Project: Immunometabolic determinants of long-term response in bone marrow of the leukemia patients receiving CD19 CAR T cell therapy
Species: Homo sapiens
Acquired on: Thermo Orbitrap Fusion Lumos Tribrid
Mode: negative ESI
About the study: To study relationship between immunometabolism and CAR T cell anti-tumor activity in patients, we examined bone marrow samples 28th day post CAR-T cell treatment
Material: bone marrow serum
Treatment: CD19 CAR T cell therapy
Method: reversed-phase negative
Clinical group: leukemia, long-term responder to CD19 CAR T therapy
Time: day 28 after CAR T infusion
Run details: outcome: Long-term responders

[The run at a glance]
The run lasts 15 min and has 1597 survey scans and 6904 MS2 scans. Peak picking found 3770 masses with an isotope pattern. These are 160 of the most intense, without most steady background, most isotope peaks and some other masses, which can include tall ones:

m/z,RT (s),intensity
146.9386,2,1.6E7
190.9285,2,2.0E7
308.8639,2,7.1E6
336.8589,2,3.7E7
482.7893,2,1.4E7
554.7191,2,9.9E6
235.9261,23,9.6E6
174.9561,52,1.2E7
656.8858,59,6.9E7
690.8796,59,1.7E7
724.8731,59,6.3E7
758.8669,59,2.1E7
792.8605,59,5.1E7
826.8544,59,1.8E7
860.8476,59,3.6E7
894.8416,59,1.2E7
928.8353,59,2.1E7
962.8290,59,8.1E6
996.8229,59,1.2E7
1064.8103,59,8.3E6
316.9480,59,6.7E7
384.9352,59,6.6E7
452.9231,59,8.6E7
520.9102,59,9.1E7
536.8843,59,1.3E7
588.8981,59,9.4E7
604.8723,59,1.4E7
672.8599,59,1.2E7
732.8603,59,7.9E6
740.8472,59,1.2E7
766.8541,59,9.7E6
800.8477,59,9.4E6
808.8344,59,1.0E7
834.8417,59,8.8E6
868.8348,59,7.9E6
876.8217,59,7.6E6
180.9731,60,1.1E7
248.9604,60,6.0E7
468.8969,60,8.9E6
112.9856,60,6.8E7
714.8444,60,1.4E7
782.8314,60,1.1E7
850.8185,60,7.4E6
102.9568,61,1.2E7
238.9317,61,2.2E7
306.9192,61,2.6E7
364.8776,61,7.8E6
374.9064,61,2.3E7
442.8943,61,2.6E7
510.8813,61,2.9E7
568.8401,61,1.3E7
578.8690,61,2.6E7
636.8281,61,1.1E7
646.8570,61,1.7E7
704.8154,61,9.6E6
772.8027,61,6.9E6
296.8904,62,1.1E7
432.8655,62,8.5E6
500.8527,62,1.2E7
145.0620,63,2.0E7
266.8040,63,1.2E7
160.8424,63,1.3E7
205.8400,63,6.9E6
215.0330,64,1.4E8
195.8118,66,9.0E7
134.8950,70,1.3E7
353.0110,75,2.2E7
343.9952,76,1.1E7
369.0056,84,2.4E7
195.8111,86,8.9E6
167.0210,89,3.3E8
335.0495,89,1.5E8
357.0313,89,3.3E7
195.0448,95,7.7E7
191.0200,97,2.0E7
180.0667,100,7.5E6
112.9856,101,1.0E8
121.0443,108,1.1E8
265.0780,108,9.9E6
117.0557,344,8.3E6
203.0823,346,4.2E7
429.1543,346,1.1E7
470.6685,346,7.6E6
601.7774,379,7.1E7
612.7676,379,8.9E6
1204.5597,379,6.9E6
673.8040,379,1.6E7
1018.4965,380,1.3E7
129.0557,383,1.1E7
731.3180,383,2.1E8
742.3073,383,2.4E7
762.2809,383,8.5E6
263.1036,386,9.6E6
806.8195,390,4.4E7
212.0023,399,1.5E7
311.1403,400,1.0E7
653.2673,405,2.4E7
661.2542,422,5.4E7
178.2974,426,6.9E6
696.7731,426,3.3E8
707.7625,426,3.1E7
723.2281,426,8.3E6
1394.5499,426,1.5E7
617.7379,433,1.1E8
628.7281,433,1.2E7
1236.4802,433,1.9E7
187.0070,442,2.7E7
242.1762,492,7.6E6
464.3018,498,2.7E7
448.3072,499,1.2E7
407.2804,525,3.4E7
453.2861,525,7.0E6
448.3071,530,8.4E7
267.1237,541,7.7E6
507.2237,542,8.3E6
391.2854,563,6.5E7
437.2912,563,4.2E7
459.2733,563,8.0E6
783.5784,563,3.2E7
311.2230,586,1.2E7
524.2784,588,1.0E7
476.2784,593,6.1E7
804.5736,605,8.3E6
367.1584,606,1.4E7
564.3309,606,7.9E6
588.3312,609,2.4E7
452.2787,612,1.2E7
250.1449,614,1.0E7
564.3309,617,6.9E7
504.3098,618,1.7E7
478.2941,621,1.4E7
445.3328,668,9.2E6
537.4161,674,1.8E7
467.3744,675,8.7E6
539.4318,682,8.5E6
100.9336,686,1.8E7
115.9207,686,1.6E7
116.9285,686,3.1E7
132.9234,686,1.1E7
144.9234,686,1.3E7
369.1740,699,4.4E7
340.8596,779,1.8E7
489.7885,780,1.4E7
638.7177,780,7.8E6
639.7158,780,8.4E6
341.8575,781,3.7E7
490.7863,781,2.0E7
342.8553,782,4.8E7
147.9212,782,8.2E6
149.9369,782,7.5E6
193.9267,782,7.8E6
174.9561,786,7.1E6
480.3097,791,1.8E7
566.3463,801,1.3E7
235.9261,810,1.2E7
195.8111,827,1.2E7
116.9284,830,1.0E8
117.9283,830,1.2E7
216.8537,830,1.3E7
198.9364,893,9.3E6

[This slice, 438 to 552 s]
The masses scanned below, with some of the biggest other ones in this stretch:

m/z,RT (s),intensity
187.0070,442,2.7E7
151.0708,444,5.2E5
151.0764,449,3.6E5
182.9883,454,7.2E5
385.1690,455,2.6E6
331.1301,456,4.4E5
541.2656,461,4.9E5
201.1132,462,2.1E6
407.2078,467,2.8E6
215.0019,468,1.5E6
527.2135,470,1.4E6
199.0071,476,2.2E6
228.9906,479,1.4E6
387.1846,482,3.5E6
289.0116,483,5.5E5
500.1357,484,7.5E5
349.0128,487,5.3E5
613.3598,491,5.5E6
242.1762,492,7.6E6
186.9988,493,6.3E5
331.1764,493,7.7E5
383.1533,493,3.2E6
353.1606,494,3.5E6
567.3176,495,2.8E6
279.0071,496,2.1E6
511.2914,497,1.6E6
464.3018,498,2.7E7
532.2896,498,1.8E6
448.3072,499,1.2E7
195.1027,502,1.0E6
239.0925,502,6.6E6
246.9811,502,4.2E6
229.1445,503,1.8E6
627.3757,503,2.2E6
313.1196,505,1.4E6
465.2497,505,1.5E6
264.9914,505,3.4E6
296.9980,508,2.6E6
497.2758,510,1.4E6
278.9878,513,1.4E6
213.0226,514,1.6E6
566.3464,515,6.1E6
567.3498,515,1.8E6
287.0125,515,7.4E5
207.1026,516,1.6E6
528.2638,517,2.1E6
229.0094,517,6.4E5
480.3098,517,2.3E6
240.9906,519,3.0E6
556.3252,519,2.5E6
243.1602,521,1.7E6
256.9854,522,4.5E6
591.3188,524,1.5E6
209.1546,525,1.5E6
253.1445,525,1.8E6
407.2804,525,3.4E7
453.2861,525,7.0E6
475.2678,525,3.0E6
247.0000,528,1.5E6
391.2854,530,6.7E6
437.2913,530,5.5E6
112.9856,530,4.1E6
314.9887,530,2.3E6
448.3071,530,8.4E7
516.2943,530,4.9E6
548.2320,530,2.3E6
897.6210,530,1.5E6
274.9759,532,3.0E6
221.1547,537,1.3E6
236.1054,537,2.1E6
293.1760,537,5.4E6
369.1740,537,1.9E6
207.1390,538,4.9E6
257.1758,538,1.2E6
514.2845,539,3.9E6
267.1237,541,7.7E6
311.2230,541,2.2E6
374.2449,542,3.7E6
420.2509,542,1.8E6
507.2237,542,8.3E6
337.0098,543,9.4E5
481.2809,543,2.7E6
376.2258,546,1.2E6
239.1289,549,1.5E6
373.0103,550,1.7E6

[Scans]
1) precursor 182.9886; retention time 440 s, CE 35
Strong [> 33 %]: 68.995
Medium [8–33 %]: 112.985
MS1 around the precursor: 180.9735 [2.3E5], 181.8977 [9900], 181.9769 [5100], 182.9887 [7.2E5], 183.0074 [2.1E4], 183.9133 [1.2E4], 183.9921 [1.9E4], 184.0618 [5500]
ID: Ion formula C3HF6O2-; adduct and structure open. (p = 0.91). Likely class: Organooxygen compounds. This scan alone may not settle the call.
Assigned peaks:
  112.985: C2F3O2- loss of CHF3
  68.995: CF3- loss of C2HF3O2

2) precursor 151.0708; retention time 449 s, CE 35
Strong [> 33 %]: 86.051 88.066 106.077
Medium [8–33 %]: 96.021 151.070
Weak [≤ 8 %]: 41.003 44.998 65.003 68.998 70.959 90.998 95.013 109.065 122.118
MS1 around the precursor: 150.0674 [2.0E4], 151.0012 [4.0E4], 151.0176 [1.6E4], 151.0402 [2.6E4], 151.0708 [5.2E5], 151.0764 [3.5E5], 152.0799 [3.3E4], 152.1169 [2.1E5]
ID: Formula: undetermined. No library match.

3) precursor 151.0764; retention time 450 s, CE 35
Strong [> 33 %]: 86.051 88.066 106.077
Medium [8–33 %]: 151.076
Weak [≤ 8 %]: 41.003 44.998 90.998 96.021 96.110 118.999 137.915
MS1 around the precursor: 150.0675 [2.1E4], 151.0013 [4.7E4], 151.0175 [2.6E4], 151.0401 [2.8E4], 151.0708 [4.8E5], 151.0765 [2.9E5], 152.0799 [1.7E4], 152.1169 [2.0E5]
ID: Best ion formula, uncertain: C9H11O2-. Much of the strong signal is not assigned to this ion. The spectrum may be mixed.

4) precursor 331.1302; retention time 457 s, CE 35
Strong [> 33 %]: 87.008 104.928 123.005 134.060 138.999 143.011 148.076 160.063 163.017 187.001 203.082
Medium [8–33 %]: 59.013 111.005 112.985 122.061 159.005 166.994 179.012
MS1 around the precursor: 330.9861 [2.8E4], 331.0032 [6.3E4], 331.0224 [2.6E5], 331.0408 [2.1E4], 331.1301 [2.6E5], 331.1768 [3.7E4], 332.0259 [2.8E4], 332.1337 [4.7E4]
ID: Best ion formula, uncertain: C17H19N2O5-. This scan alone may not settle the call. The spectrum may be mixed.

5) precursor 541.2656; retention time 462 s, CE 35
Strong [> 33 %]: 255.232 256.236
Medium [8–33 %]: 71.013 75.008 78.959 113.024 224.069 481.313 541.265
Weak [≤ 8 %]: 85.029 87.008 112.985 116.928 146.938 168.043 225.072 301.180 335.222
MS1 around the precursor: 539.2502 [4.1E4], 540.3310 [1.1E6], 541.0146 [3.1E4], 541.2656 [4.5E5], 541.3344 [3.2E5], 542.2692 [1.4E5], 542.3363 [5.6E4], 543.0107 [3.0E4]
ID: Best ion formula, uncertain: C27H41O11-.

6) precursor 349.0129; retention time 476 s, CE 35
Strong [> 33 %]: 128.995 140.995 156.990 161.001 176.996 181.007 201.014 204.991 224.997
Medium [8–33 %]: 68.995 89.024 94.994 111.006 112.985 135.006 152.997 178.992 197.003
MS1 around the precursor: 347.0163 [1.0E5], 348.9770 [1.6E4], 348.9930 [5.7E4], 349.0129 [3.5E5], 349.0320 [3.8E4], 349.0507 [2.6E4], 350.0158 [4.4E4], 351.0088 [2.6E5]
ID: Formula: undetermined. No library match.

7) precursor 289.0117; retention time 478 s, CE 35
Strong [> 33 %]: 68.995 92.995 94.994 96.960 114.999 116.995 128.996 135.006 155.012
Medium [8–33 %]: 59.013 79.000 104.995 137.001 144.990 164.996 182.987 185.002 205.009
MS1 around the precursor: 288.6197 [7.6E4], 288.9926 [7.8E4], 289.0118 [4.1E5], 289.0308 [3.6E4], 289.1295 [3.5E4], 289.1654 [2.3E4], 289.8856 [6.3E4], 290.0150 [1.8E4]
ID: Formula: undetermined. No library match.

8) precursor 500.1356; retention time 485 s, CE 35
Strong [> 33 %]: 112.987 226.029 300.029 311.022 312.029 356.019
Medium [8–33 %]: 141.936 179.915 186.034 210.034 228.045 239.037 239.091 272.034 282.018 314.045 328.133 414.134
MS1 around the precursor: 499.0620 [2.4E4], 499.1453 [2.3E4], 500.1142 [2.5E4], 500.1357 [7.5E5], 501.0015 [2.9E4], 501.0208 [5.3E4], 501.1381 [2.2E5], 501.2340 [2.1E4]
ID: Precursor loses C3H2O3 to 414.134. Ranked ion formulas (unconfirmed): C28H22NO8-, score 0.85. If right, neutral C28H23NO8, [M-H]-. Assuming C28H22NO8-: peaks explained: 414.134 C25H20NO5-, 328.133 C22H18NO2-, 112.987 C4HO4-. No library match.

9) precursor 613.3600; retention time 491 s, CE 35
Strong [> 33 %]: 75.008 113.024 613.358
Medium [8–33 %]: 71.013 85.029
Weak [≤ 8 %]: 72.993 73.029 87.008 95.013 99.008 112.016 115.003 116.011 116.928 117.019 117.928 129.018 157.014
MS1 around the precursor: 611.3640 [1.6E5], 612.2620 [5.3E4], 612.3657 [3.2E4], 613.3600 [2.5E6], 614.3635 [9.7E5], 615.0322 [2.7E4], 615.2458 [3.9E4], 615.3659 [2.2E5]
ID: Best ion formula, uncertain: C32H53O11-. (p = 0.88).
Assigned peaks:
  613.358: C32H53O11- precursor
  157.014: C6H5O5-
  129.018: C5H5O4-
  115.003: C4H3O4-
  113.024: C5H5O3-
  99.008: C4H3O3-
  95.013: C5H3O2-
  87.008: C3H3O3-
  85.029: C4H5O2-
  75.008: C2H3O3-
  72.993: C2HO3-
  71.013: C3H3O2-

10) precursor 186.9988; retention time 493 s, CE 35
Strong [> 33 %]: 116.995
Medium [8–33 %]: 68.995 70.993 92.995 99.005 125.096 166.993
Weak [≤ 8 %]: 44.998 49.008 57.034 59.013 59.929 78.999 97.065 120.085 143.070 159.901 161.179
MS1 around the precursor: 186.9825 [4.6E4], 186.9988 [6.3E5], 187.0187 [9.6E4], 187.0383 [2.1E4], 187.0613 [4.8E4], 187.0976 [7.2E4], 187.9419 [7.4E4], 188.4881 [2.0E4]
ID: Best ion formula, uncertain: C6HF6-. (p = 0.56).
Assigned peaks:
  166.993: C6F5- loss of HF
  116.995: C5F3- loss of CHF3
  99.005: C5HF2- loss of CF4
  92.995: C3F3- loss of C3HF3
  68.995: CF3- loss of C5HF3

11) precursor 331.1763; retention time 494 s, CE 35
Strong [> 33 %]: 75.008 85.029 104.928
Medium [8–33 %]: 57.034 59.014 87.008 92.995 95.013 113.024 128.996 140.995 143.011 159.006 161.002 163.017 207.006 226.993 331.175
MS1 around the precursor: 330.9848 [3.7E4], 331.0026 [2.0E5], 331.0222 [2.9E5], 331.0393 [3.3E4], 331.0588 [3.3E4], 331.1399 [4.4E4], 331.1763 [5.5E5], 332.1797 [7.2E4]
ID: Best ion formula, uncertain: C16H27O7-. Much of the strong signal is not assigned to this ion. The spectrum may be mixed.

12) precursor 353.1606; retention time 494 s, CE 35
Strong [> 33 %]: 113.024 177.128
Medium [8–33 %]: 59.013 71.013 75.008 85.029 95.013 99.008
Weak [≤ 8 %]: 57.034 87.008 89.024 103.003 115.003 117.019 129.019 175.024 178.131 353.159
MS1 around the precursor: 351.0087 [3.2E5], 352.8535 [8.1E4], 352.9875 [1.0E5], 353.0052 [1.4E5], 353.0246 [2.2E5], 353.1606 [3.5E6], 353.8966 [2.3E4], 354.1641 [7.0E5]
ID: Ion C18H25O7-, likely [M-H]- of C18H26O7; structure open. (p = 0.98). Likely class: Organooxygen compounds.
Assigned peaks:
  353.159: C18H25O7- precursor
  177.128: C12H17O- loss of C6H8O6
  175.024: C6H7O6- loss of C12H18O
  117.019: C4H5O4-
  113.024: C5H5O3-
  99.008: C4H3O3-
  95.013: C5H3O2-
  87.008: C3H3O3-
  85.029: C4H5O2-
  75.008: C2H3O3-
  71.013: C3H3O2-
  59.013: C2H3O2-
  57.034: C3H5O-
Candidates for C18H26O7 [M-H]-, with the chance of each:
  Propofol .beta.-Glucuronide, CC(C)c1cccc(C(C)C)c1OC1OC(C(=O)O)C(O)C(O)C1O: 50%
  CCCCCCc1ccc(OC2OC(C(=O)O)C(O)C(O)C2O)cc1 (in silico): 3%
  something else: 47%

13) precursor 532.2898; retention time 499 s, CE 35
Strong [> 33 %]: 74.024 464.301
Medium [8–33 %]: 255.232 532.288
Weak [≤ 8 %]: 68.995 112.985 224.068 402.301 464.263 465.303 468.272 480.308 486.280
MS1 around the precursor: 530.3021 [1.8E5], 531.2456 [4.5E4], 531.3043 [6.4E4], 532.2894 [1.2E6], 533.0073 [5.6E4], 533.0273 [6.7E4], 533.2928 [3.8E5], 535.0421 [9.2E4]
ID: [M-H+HCOONa]- of C26H43NO6; probably glycocholic acid, CC(CCC(=O)NCC(=O)O)C1CCC2C3C(O)CC4CC(O)CCC4(C)C3CC(O)C12C or a near isomer. (p = 0.72). Likely class: Steroids and steroid derivatives. This ion alone may not settle the call.
Assigned peaks:
  532.288: C27H43NNaO8- precursor
  255.232: C16H31O2-
  74.024: C2H4NO2-

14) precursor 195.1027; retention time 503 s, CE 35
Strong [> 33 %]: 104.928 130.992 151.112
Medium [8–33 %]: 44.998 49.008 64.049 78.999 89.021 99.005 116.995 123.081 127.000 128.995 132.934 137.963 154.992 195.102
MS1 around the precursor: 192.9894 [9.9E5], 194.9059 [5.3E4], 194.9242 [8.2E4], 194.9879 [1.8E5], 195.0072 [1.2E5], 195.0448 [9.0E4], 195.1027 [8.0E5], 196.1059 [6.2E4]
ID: Ion C11H15O3-, likely [M-H]- of C11H16O3; structure open. Much of the strong signal is not assigned to this ion.

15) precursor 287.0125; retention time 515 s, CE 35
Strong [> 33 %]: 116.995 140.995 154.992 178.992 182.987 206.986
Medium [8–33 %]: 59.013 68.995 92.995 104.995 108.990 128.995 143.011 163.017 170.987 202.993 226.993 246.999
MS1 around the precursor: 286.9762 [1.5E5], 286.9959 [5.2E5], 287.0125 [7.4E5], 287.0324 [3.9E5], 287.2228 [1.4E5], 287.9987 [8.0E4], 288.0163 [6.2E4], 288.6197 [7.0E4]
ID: Formula: undetermined. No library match. The spectrum may be mixed.

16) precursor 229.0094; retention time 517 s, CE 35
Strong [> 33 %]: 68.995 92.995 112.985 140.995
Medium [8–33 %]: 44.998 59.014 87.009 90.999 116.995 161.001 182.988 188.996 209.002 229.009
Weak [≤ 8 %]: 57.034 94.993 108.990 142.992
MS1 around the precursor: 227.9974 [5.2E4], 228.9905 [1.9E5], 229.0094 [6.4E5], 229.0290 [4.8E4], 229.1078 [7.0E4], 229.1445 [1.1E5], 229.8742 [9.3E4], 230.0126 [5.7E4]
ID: Ion C8H3F6O-, likely [M-H]- of C8H4F6O; structure open. (p = 0.88).
Assigned peaks:
  229.009: C8H3F6O- precursor
  209.002: C8H2F5O- loss of HF
  161.001: C7HF4- loss of CH2F2O
  142.992: C4F5- loss of C4H3FO
  116.995: C5F3- loss of C3H3F3O
  108.990: C3F3O- loss of C5H3F3
  92.995: C3F3- loss of C5H3F3O
  68.995: CF3- loss of C7H3F3O
Candidates for C8H4F6O [M-H]-, with the chance of each:
  3,5-bis(trifluoromethyl)phenol, Oc1cc(C(F)(F)F)cc(C(F)(F)F)c1: 39%
  2-[3,3,3-trifluoro-2-(trifluoromethyl)prop-1-enyl]furan, FC(F)(F)C(=Cc1ccco1)C(F)(F)F: 16%
  something else: 45%

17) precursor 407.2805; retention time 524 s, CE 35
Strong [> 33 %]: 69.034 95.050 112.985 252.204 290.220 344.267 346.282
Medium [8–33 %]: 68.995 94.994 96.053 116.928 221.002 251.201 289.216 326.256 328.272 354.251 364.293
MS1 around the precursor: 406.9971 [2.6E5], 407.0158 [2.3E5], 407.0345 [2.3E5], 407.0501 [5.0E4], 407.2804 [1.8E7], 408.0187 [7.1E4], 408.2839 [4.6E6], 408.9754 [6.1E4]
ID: Ion C24H39O5-, likely [M-H]- of C24H40O5; structure open. Much of the strong signal is not assigned to this ion.

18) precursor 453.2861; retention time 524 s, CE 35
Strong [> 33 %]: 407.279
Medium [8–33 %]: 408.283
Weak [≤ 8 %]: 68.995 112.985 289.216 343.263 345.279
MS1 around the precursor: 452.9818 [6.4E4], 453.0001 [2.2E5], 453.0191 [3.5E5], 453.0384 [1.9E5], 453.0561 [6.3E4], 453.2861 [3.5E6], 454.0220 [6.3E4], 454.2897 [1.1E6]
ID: Comes out with scan 17, and together they fit one molecule, C24H40O5, as [M-H]- there and [M+HCOO]- here. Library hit: cholic acid; C24H40O5; [M+HCOO]-; CC(CCC(=O)O)C1CCC2C3C(O)CC4CC(O)CCC4(C)C3CC(O)C12C.
Assigned peaks:
  407.279: C24H39O5- loss of CH2O2
  345.279: C23H37O2- loss of C2H4O5
  343.263: C23H35O2- loss of C2H6O5
  289.216: C19H29O2- loss of C6H12O5

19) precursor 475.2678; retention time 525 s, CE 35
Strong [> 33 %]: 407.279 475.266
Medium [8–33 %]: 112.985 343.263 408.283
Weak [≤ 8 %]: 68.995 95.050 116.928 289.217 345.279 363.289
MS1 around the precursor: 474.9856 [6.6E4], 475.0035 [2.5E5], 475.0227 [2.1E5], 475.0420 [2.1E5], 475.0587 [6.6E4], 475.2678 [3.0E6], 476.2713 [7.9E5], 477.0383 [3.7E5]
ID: Elutes with scan 18, and the two masses fit one molecule, C24H40O5, as [M+HCOO]- there and [M-H+HCOONa]- here. [M-H+HCOONa]- of C24H40O5; probably cholic acid, CC(CCC(=O)O)C1CCC2C3C(O)CC4CC(O)CCC4(C)C3CC(O)C12C or a near isomer. This ion alone may not settle the call. (p = 0.90).
Assigned peaks:
  475.266: C25H40NaO7- precursor
  407.279: C24H39O5- loss of CHNaO2
  343.263: C23H35O2- loss of C2H5NaO5
  112.985: C2H2NaO4-
  68.995: CH2NaO2-

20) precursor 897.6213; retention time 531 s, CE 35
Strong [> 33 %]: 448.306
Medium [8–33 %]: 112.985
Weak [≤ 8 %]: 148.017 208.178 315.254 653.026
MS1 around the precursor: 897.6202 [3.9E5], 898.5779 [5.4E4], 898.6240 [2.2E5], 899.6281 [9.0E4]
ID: Best ion formula, uncertain: C52H85N2O10-. This ion alone may not settle the call. (p = 0.84).
Assigned peaks:
  448.306: C26H42NO5-

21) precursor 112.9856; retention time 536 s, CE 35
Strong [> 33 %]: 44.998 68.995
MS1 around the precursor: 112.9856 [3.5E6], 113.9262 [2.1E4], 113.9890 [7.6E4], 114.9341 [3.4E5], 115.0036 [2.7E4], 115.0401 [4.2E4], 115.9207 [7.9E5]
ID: Likely Trifluoroacetic acid, O=C(O)C(F)(F)F (C2HF3O2, [M-H]-). (p = 0.81). Likely class: Carboxylic acids and derivatives.
Assigned peaks:
  68.995: CF3- loss of CO2
Candidates for C2HF3O2 [M-H]-, with the chance of each:
  Trifluoroacetic acid, O=C(O)C(F)(F)F: 81%
  something else: 19%

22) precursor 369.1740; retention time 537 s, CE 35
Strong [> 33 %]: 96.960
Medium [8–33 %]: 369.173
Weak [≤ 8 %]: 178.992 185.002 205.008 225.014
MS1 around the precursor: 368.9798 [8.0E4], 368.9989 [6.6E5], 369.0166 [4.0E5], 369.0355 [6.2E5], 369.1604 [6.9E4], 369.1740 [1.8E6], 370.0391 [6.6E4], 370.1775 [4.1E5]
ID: [M-H]- of C19H30O5S; a weak lead is epiandrosterone sulfate, CC12CCC3C(CCC4CC(OS(=O)(=O)O)CCC43C)C1CCC2=O or something close to it. (p = 0.59) Likely class: Steroids and steroid derivatives. The spectrum may be mixed.
Assigned peaks:
  369.173: C19H29O5S- precursor
  96.960: HO4S-
Candidates for C19H30O5S [M-H]-, with the chance of each:
  epiandrosterone sulfate, CC12CCC3C(CCC4CC(OS(=O)(=O)O)CCC43C)C1CCC2=O: 32%
  4-androsten-3beta,17beta-diol 17-sulfate, CC12CCC(O)C=C1CCC1C2CCC2(C)C(OS(=O)(=O)O)CCC12: 7%
  CC12CCCCC1=CCC1C2CCC2(C(O)OS(=O)(=O)O)CCCC12: 5%
  something else: 56%

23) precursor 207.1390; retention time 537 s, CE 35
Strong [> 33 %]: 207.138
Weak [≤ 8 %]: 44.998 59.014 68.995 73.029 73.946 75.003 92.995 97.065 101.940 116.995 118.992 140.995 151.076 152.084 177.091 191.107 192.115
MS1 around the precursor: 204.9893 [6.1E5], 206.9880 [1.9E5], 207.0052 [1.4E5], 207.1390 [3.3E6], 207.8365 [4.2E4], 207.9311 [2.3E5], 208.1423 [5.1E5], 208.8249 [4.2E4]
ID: Ion C13H19O2-, likely [M-H]- of C13H20O2; structure open.

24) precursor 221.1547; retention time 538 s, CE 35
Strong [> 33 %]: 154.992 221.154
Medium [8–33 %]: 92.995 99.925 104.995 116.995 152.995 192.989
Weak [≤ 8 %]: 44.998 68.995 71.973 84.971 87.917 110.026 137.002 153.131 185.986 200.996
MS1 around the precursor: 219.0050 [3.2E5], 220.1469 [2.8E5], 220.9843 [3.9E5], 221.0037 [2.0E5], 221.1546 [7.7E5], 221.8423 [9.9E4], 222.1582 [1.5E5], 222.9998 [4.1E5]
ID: Ion formula C14H21O2-; adduct and structure open. Possibly formed in the source. Much of the strong signal is not assigned to this ion.

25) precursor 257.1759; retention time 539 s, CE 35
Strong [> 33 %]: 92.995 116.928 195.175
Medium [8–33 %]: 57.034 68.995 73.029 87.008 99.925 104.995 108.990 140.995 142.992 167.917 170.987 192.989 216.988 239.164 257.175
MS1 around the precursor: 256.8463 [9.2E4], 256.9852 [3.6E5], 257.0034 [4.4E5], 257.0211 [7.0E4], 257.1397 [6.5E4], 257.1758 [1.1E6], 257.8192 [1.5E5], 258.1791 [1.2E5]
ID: Ion C14H25O4-, likely [M-H]- of C14H26O4; structure open. Much of the strong signal is not assigned to this ion. The spectrum may be mixed.

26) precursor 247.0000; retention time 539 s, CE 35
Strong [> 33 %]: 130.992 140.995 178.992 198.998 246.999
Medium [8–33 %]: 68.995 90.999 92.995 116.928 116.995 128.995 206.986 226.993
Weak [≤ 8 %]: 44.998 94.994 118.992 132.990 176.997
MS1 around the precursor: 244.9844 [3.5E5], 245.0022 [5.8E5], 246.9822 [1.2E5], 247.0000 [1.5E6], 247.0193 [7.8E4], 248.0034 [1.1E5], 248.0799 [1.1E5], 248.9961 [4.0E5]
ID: Ion C8H2F7O-, likely [M-H]- of C8H3F7O; structure open. (p = 0.90).
Assigned peaks:
  246.999: C8H2F7O- precursor
  226.993: C8HF6O- loss of HF
  198.998: C7HF6- loss of CHFO
  176.997: C7HF4O- loss of CHF3
  132.990: C5F3O- loss of C3H2F4
  116.995: C5F3- loss of C3H2F4O
  92.995: C3F3- loss of C5H2F4O
  68.995: CF3- loss of C7H2F4O
Candidates for C8H3F7O [M-H]-, with the chance of each:
  4-fluoro-3,5-bis(trifluoromethyl)phenol, Oc1cc(C(F)(F)F)c(F)c(C(F)(F)F)c1: 10%
  2-fluoro-3,5-bis(trifluoromethyl)phenol, Oc1cc(C(F)(F)F)cc(C(F)(F)F)c1F: 8%
  3-fluoro-4,5-bis(trifluoromethyl)phenol, Oc1cc(F)c(C(F)(F)F)c(C(F)(F)F)c1: 7%
  2-fluoro-3,4-bis(trifluoromethyl)phenol, Oc1ccc(C(F)(F)F)c(C(F)(F)F)c1F: 4%
  3-fluoro-2,5-bis(trifluoromethyl)phenol, Oc1cc(C(F)(F)F)cc(F)c1C(F)(F)F: 4%
  something else: 67%

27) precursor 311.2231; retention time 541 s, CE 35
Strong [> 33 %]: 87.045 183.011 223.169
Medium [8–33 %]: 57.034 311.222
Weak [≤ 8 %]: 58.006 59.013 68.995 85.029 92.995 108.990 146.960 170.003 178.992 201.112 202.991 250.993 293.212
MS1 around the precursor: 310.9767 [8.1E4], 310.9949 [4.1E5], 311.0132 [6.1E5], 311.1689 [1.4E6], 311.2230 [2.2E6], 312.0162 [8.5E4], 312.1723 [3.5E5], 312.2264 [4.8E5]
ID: Ion formula C18H31O4-; adduct and structure open. The spectrum may be mixed.

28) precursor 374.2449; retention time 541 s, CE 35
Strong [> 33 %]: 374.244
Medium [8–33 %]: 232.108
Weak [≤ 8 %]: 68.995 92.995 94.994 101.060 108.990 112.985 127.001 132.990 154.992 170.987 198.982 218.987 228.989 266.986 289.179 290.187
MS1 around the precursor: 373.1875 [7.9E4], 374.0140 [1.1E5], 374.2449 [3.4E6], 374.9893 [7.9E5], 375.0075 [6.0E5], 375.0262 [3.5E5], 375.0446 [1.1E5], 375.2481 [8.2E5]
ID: Best ion formula, uncertain: C21H32N3O3-.

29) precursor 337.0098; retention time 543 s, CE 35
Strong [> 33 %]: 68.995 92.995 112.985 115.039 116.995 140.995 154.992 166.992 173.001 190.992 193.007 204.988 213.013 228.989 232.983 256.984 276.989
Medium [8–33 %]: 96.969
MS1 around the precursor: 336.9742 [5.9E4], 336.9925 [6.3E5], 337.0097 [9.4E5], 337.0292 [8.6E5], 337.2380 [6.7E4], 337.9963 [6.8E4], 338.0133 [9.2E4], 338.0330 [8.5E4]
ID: Formula: undetermined. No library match. The spectrum may be mixed.

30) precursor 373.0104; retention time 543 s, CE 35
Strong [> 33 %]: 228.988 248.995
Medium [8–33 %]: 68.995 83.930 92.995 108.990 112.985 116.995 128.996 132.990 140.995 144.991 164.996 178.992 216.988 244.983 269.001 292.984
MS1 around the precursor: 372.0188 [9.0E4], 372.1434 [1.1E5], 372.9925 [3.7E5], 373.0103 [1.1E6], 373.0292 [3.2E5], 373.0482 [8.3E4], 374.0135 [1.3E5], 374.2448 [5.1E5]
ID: Formula: undetermined. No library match.

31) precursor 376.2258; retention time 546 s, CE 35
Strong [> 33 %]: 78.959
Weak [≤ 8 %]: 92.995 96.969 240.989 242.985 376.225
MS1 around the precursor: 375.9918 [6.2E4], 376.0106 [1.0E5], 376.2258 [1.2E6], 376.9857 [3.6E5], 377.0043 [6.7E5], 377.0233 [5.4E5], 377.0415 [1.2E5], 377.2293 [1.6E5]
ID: Ranked ion formulas (unconfirmed): C18H35NO5P-, score 0.61. If right, neutral C18H36NO5P, [M-H]-. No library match.

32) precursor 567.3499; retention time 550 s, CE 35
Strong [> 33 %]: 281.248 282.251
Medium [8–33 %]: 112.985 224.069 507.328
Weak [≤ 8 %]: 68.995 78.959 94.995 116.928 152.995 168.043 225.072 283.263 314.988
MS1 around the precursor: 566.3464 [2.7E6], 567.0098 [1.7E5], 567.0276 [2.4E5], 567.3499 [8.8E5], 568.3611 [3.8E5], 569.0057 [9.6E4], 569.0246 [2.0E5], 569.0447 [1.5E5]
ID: Ion formula C27H53NO9P-; adduct and structure open. The selected precursor is its M+1 isotope peak.

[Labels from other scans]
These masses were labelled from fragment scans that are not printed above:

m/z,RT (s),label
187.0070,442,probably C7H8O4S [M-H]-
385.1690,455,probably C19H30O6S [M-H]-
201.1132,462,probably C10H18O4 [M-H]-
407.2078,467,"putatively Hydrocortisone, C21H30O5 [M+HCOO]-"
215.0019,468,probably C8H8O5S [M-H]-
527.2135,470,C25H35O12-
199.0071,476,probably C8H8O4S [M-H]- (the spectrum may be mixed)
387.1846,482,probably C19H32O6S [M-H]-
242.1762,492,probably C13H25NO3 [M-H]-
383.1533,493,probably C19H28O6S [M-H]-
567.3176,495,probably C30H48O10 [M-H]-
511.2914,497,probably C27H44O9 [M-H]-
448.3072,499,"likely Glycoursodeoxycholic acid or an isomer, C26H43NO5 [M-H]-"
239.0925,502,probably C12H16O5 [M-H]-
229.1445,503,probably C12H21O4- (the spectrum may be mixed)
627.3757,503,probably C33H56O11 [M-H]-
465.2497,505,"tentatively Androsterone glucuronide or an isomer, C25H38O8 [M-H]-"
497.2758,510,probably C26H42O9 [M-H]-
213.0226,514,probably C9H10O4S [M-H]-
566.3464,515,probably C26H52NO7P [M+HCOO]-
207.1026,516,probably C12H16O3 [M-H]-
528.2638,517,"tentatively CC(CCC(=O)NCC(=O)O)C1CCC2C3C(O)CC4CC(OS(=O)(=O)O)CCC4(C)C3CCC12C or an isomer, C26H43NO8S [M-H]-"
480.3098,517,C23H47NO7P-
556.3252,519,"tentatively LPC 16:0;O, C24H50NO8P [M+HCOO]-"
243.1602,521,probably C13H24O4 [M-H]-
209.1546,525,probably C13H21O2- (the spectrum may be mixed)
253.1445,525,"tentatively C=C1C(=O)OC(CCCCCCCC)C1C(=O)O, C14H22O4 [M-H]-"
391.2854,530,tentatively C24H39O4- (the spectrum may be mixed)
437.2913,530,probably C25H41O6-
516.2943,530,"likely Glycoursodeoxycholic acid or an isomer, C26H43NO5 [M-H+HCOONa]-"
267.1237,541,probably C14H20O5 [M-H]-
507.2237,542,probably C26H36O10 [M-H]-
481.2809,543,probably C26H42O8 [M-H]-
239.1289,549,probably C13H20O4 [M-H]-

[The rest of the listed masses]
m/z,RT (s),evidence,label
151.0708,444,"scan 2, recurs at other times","unlabelled (perhaps background, or a peak's tail)"
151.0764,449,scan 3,tentatively C9H11O2- (the spectrum may be mixed)
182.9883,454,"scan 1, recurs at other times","probably C3HF6O2- (perhaps background, or a peak's tail)"
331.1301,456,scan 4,tentatively C17H19N2O5- (the spectrum may be mixed)
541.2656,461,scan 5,tentatively C27H41O11-
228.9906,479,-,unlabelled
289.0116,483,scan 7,unlabelled
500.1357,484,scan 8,unlabelled
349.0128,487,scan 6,unlabelled
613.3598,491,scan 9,tentatively C32H53O11-
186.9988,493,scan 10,tentatively C6HF6-
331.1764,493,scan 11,tentatively C16H27O7- (the spectrum may be mixed)
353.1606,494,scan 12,probably C18H26O7 [M-H]-
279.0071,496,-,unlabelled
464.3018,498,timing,probably [M-H]- of the molecule that gives 532.2896 (likely glycocholic acid or an isomer)
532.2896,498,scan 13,"likely glycocholic acid or an isomer, C26H43NO6 [M-H+HCOONa]-"
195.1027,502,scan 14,probably C11H16O3 [M-H]- (the spectrum may be mixed)
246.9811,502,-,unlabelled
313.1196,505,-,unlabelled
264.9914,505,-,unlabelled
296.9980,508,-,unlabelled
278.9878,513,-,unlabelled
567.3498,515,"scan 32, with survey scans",probably an isotope peak of 566.3464
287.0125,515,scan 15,unlabelled
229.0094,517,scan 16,probably C8H4F6O [M-H]-
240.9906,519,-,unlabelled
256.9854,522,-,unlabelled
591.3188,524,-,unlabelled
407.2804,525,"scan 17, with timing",probably [M-H]- of the molecule that gives 453.2861 (putatively cholic acid)
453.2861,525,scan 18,"putatively cholic acid, C24H40O5 [M+HCOO]-"
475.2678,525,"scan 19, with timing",probably [M-H+HCOONa]- of the molecule that gives 453.2861 (putatively cholic acid)
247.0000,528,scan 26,probably C8H3F7O [M-H]-
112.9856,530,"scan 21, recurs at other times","likely Trifluoroacetic acid, C2HF3O2 [M-H]-, usually a lab contaminant (perhaps background, or a peak's tail)"
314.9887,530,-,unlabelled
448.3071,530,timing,probably [M-H]- of the molecule that gives 516.2943 (likely Glycoursodeoxycholic acid or an isomer)
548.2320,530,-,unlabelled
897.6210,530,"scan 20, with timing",probably [2M-H]- of the molecule that gives 516.2943 (likely Glycoursodeoxycholic acid or an isomer)
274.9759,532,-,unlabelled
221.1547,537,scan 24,probably C14H21O2- (the spectrum may be mixed)
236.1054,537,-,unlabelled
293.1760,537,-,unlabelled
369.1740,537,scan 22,"tentatively epiandrosterone sulfate or an isomer, C19H30O5S [M-H]- (the spectrum may be mixed)"
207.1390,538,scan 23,probably C13H20O2 [M-H]-
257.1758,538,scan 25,probably C14H26O4 [M-H]- (the spectrum may be mixed)
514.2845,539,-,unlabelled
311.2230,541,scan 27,probably C18H31O4- (the spectrum may be mixed)
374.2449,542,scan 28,tentatively C21H32N3O3-
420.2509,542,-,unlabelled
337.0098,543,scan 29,unlabelled
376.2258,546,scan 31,unlabelled
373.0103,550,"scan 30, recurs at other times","unlabelled (perhaps background, or a peak's tail)"

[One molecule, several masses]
- At 498 s, 2 masses probably come from one molecule, likely glycocholic acid or an isomer (C26H43NO6): 532.2896 [M-H+HCOONa]- and 464.3018 [M-H]-.
- At 525 s, 3 masses probably come from one molecule, putatively cholic acid (C24H40O5): 453.2861 [M+HCOO]-, 407.2804 [M-H]- and 475.2678 [M-H+HCOONa]-.
- At 530 s, 3 masses probably come from one molecule, likely Glycoursodeoxycholic acid or an isomer (C26H43NO5): 516.2943 [M-H+HCOONa]-, 448.3071 [M-H]- and 897.6210 [2M-H]-.